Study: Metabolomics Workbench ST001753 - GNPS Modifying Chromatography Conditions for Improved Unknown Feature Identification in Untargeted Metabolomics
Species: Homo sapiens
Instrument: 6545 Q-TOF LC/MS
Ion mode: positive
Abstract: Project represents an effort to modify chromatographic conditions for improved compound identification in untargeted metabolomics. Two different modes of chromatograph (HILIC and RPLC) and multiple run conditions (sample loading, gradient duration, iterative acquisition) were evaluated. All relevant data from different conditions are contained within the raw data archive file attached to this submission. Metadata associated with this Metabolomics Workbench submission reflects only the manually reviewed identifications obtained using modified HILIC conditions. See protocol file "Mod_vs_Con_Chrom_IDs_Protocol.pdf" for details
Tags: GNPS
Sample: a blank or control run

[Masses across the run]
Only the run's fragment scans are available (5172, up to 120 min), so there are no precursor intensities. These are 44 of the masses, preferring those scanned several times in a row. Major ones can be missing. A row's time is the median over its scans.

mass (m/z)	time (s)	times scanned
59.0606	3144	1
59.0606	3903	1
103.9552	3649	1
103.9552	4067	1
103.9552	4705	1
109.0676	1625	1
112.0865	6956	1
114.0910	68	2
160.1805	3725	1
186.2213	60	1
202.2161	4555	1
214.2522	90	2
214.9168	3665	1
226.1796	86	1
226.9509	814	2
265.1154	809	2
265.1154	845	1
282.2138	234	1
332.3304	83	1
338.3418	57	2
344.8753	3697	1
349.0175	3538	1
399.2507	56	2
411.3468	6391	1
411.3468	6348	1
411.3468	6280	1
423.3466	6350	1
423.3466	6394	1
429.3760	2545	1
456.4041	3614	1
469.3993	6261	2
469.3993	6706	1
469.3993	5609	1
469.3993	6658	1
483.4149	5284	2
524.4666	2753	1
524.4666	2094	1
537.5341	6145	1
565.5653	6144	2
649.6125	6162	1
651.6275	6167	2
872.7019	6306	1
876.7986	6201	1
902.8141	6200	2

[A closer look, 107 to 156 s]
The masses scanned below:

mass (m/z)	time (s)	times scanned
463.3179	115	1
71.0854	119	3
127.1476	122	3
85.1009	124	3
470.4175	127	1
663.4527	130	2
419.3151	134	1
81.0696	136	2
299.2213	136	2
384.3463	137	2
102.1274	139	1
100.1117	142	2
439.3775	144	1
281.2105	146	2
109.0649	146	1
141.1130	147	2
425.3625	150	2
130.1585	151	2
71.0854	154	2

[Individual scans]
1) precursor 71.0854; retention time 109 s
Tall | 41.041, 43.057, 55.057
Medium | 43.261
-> Ion formula C5H11+; adduct and structure open. This scan alone may not settle the call. Much of the strong signal is not assigned to this ion.

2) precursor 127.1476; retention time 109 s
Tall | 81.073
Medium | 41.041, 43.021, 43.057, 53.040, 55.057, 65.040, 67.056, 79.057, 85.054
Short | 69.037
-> Tentative composition C9H19+. This spectrum alone may not be enough to confirm it. Much of the strong signal is not assigned to this ion.

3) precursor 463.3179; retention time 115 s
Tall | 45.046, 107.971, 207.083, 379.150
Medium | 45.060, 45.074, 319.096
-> Ion formula C26H48KO4+; adduct and structure open. Another ion of the same compound would help confirm this.

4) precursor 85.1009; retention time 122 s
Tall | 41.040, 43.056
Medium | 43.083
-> Ion formula C6H13+; adduct and structure open. This scan alone may not settle the call. Much of the strong signal is not assigned to this ion.

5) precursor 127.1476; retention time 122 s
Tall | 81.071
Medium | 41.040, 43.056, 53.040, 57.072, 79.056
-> Tentative composition C9H19+. This spectrum alone may not be enough to confirm it. Much of the strong signal is not assigned to this ion.

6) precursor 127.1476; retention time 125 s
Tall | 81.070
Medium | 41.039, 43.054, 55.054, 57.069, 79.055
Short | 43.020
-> Ion formula C9H19+; adduct and structure open. Much of the strong signal is not assigned to this ion.

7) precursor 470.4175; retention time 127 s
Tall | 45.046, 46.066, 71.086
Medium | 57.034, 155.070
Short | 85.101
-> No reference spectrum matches. No confident formula. Fragments with one fitting formula: 71.086 C5H11+, 57.034 C3H5O+, 46.066 C2H8N+.

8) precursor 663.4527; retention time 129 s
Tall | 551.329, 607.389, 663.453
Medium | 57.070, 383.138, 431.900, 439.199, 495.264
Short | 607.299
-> [M+H]+ of C42H63O4P, probably Tris(2,4-di-tert-butylphenyl)phosphate, CC(C)(C)c1ccc(OP(=O)(Oc2ccc(C(C)(C)C)cc2C(C)(C)C)Oc2ccc(C(C)(C)C)cc2C(C)(C)C)c(C(C)(C)C)c1. Estimated probability 0.76.
Chance of each structure for C42H63O4P [M+H]+:
Tris(2,4-di-tert-butylphenyl)phosphate, CC(C)(C)c1ccc(OP(=O)(Oc2ccc(C(C)(C)C)cc2C(C)(C)C)Oc2ccc(C(C)(C)C)cc2C(C)(C)C)c(C(C)(C)C)c1, p=76%
tris(3,5-ditert-butylphenyl) phosphate, CC(C)(C)c1cc(OP(=O)(Oc2cc(C(C)(C)C)cc(C(C)(C)C)c2)Oc2cc(C(C)(C)C)cc(C(C)(C)C)c2)cc(C(C)(C)C)c1, p=4%
other, p=20%
Peak assignments:
663.453 C42H64O4P+ precursor
607.389 C38H56O4P+ loss of C4H8
551.329 C34H48O4P+
495.264 C30H40O4P+
57.070 C4H9+

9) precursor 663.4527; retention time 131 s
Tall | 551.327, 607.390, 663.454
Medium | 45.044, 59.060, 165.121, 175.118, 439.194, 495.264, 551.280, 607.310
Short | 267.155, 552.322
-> [M+H]+ of C42H63O4P, probably Tris(2,4-di-tert-butylphenyl)phosphate, CC(C)(C)c1ccc(OP(=O)(Oc2ccc(C(C)(C)C)cc2C(C)(C)C)Oc2ccc(C(C)(C)C)cc2C(C)(C)C)c(C(C)(C)C)c1. This scan alone may not settle the call. Estimated probability 0.74.
Chance of each structure for C42H63O4P [M+H]+:
Tris(2,4-di-tert-butylphenyl)phosphate, CC(C)(C)c1ccc(OP(=O)(Oc2ccc(C(C)(C)C)cc2C(C)(C)C)Oc2ccc(C(C)(C)C)cc2C(C)(C)C)c(C(C)(C)C)c1, p=74%
tris(3,5-ditert-butylphenyl) phosphate, CC(C)(C)c1cc(OP(=O)(Oc2cc(C(C)(C)C)cc(C(C)(C)C)c2)Oc2cc(C(C)(C)C)cc(C(C)(C)C)c2)cc(C(C)(C)C)c1, p=4%
other, p=22%
Peak assignments:
663.454 C42H64O4P+ precursor
607.390 C38H56O4P+ loss of C4H8
551.327 C34H48O4P+
495.264 C30H40O4P+

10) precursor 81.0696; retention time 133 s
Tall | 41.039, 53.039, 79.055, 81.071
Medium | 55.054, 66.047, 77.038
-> Tentative composition C6H9+. Estimated probability 0.73.
Peak assignments:
81.071 C6H9+ precursor
55.054 C4H7+ loss of C2H2
53.039 C4H5+ loss of C2H4
41.039 C3H5+ loss of C3H4

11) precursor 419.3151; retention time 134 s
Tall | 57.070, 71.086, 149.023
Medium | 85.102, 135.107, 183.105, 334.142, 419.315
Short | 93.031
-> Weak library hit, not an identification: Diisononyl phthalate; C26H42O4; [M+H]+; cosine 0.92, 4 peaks. Candidate ion formulas, none certain: C26H43O4+ 0.84. The first would be C26H42O4 as [M+H]+. If C26H43O4+: peaks explained: 149.023 C8H5O3+, 85.102 C6H13+, 71.086 C5H11+, 57.070 C4H9+.

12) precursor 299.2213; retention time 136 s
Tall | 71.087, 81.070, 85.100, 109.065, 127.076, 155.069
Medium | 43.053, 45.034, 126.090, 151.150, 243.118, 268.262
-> C17H31O4+; most likely C17H30O4 as [M+H]+. No structure assigned. Estimated probability 0.97.
Chance of each structure for C17H30O4 [M+H]+:
2-(7-methyloctoxycarbonyl)cyclohexane-1-carboxylic acid, CC(C)CCCCCCOC(=O)C1CCCCC1C(=O)O (in silico), p=7%
Mono-isononyl-cyclohexane-1,2-dicarboxylate, CCCCC(C)CCCOC(=O)C1CCCCC1C(=O)O, p=5%
other, p=88%
Peak assignments:
155.069 C8H11O3+
127.076 C7H11O2+
109.065 C7H9O+
81.070 C6H9+
45.034 C2H5O+
43.053 C3H7+

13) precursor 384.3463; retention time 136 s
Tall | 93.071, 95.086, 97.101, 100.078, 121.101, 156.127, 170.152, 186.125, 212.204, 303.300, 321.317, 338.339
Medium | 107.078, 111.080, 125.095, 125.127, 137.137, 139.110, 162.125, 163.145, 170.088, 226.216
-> Ion formula C23H46NO3+; adduct and structure open.

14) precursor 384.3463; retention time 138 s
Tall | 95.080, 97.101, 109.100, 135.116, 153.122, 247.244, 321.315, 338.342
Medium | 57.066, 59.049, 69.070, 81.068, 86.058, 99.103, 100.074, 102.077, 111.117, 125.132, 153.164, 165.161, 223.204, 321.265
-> Ion formula C23H46NO3+; adduct and structure open. Estimated probability 0.99.
Peak assignments:
338.342 C22H44NO+ loss of CH2O2
321.315 C22H41O+ loss of CH5NO2
153.164 C11H21+
135.116 C10H15+
125.132 C9H17+
111.117 C8H15+
109.100 C8H13+
97.101 C7H13+
69.070 C5H9+
59.049 C3H7O+

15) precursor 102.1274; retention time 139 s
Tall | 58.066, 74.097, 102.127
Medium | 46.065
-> Tentatively Triethylamine, CCN(CC)CC or a related isomer (C6H15N, [M+H]+). Estimated probability 0.51. Likely class: Organonitrogen compounds.
Chance of each structure for C6H15N [M+H]+:
Triethylamine, CCN(CC)CC, p=48%
other, p=52%
Peak assignments:
102.127 C6H16N+ precursor
74.097 C4H12N+ loss of C2H4
58.066 C3H8N+ loss of C3H8
46.065 C2H8N+ loss of C4H8

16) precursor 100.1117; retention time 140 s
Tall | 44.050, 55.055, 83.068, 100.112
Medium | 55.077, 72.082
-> C6H14N+; most likely C6H13N as [M+H]+. No structure assigned. Estimated probability 0.82.
Chance of each structure for C6H13N [M+H]+:
Hexamethyleneimine, C1CCCNCC1, p=7%
CC1CCCCN1, p=7%
other, p=86%
Peak assignments:
100.112 C6H14N+ precursor
72.082 C4H10N+ loss of C2H4
55.055 C4H7+ loss of C2H7N
44.050 C2H6N+ loss of C4H8

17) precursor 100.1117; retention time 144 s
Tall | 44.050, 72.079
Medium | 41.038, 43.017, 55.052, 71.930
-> C6H14N+; most likely C6H13N as [M+H]+. No structure assigned. This scan alone may not settle the call. Estimated probability 0.79.
Chance of each structure for C6H13N [M+H]+:
Hexamethyleneimine, C1CCCNCC1, p=12%
CC1CCCCN1, p=6%
other, p=82%
Peak assignments:
44.050 C2H6N+ loss of C4H8
41.038 C3H5+ loss of C3H9N

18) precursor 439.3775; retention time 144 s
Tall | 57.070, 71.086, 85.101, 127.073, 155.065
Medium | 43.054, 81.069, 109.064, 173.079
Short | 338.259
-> C27H51O4+; most likely C27H50O4 as [M+H]+. No structure assigned. Estimated probability 0.98.
Chance of each structure for C27H50O4 [M+H]+:
CC(C)CCCCCCCOC(=O)C1CCCCC1C(=O)OCCCCCCC(C)C (in silico), p=10%
CC(C)CCCCCCCCOC(=O)C1CCCCC1C(=O)OCCCCCC(C)C, p=8%
CC(C)CCCCCCCCCOC(=O)C1CCCCC1C(=O)OCCCCC(C)C, p=7%
CC(C)CCCCCCCCCCOC(=O)C1CCCCC1C(=O)OCCCC(C)C, p=5%
CCCCCCCOC(=O)C1CCCCC1C(=O)OCCCCCCCCCC(C)C, p=3%
other, p=67%
Peak assignments:
109.064 C7H9O+
85.101 C6H13+
81.069 C6H9+
71.086 C5H11+
57.070 C4H9+
43.054 C3H7+

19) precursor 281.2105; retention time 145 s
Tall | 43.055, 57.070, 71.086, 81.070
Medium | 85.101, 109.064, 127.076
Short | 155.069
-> Ion formula C17H29O3+; adduct and structure open. Estimated probability 0.99.
Peak assignments:
127.076 C7H11O2+
109.064 C7H9O+
85.101 C6H13+
81.070 C6H9+
71.086 C5H11+
57.070 C4H9+
43.055 C3H7+

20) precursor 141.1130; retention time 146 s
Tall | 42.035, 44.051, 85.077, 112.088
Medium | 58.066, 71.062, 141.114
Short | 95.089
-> Tentative composition C6H13N4+. Another ion of the same compound would help confirm this.

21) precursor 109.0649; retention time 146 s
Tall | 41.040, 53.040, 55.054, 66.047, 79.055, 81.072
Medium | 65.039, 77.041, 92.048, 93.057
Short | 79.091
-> Ion formula C7H9O+; adduct and structure open. Estimated probability 0.91.
Peak assignments:
79.055 C6H7+ loss of CH2O
65.039 C5H5+ loss of C2H4O
55.054 C4H7+ loss of C3H2O
53.040 C4H5+ loss of C3H4O
41.040 C3H5+ loss of C4H4O

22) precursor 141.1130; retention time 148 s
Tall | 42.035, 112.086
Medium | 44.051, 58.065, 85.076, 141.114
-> Methenamine, C6H12N4, [M+H]+, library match (level 2). SMILES C1N2CN3CN1CN(C2)C3.
Peak assignments:
141.114 C6H13N4+ precursor
112.086 C5H10N3+ loss of CH3N
85.076 C4H9N2+ loss of C2H4N2
58.065 C3H8N+ loss of C3H5N3
44.051 C2H6N+ loss of C4H7N3
42.035 C2H4N+ loss of C4H9N3

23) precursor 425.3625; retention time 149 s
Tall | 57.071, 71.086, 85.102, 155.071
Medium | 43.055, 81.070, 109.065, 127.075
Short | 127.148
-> [M+H]+, C26H48O4, CC(C)CCCCCCOC(=O)C1CCCCC1C(=O)OCCCCCCC(C)C, DINCH [level 2] Stereochemistry is not determined.
Peak assignments:
155.071 C8H11O3+
127.148 C9H19+
127.075 C7H11O2+
109.065 C7H9O+
85.102 C6H13+
81.070 C6H9+
71.086 C5H11+
57.071 C4H9+

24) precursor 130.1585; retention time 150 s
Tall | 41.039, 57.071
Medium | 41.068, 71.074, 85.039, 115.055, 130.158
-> Ion formula C8H20N+; adduct and structure open. Estimated probability 0.97. Likely class: Organonitrogen compounds.
Peak assignments:
57.071 C4H9+ loss of C4H11N
41.039 C3H5+

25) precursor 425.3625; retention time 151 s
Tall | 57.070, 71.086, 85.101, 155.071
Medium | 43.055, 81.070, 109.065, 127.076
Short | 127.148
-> C26H48O4, seen as [M+H]+. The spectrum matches DINCH, CC(C)CCCCCCOC(=O)C1CCCCC1C(=O)OCCCCCCC(C)C (MSI level 2).
Peak assignments:
155.071 C8H11O3+
127.148 C9H19+
127.076 C7H11O2+
109.065 C7H9O+
85.101 C6H13+
81.070 C6H9+
71.086 C5H11+
57.070 C4H9+

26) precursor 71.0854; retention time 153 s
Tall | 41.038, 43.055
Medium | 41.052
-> Ion formula C5H11+; adduct and structure open. Estimated probability 1.00.
Peak assignments:
43.055 C3H7+ loss of C2H4
41.038 C3H5+ loss of C2H6

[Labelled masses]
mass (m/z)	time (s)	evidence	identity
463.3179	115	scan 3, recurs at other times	probably C26H48KO4+ (perhaps background, or a peak's tail)
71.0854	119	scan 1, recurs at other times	probably C5H11+ (the spectrum may be mixed) (perhaps background, or a peak's tail)
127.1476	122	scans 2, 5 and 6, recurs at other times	tentatively C9H19+ (the spectrum may be mixed) (perhaps background, or a peak's tail)
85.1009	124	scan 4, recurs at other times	probably C6H13+ (the spectrum may be mixed) (perhaps background, or a peak's tail)
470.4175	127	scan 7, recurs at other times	unlabelled (perhaps background, or a peak's tail)
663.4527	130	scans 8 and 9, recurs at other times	likely Tris(2,4-di-tert-butylphenyl)phosphate, C42H63O4P [M+H]+, usually a lab contaminant (perhaps background, or a peak's tail)
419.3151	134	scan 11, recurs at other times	unlabelled (perhaps background, or a peak's tail)
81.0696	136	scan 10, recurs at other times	tentatively C6H9+ (perhaps background, or a peak's tail)
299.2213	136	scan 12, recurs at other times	probably C17H30O4 [M+H]+ (perhaps background, or a peak's tail)
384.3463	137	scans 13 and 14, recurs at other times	probably C23H46NO3+ (perhaps background, or a peak's tail)
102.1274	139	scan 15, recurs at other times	tentatively Triethylamine or an isomer, C6H15N [M+H]+, usually a lab contaminant (perhaps background, or a peak's tail)
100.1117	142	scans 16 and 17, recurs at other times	probably C6H13N [M+H]+ (perhaps background, or a peak's tail)
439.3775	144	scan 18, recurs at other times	probably C27H50O4 [M+H]+ (perhaps background, or a peak's tail)
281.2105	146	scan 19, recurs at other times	C17H29O3+ (perhaps background, or a peak's tail)
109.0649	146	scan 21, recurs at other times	C7H9O+ (perhaps background, or a peak's tail)
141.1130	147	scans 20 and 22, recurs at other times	putatively Methenamine, C6H12N4 [M+H]+, usually a lab contaminant (perhaps background, or a peak's tail)
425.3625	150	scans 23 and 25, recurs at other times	putatively DINCH, C26H48O4 [M+H]+, usually a lab contaminant (perhaps background, or a peak's tail)
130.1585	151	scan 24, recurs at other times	C8H20N+ (perhaps background, or a peak's tail)
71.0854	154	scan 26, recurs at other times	C5H11+ (perhaps background, or a peak's tail)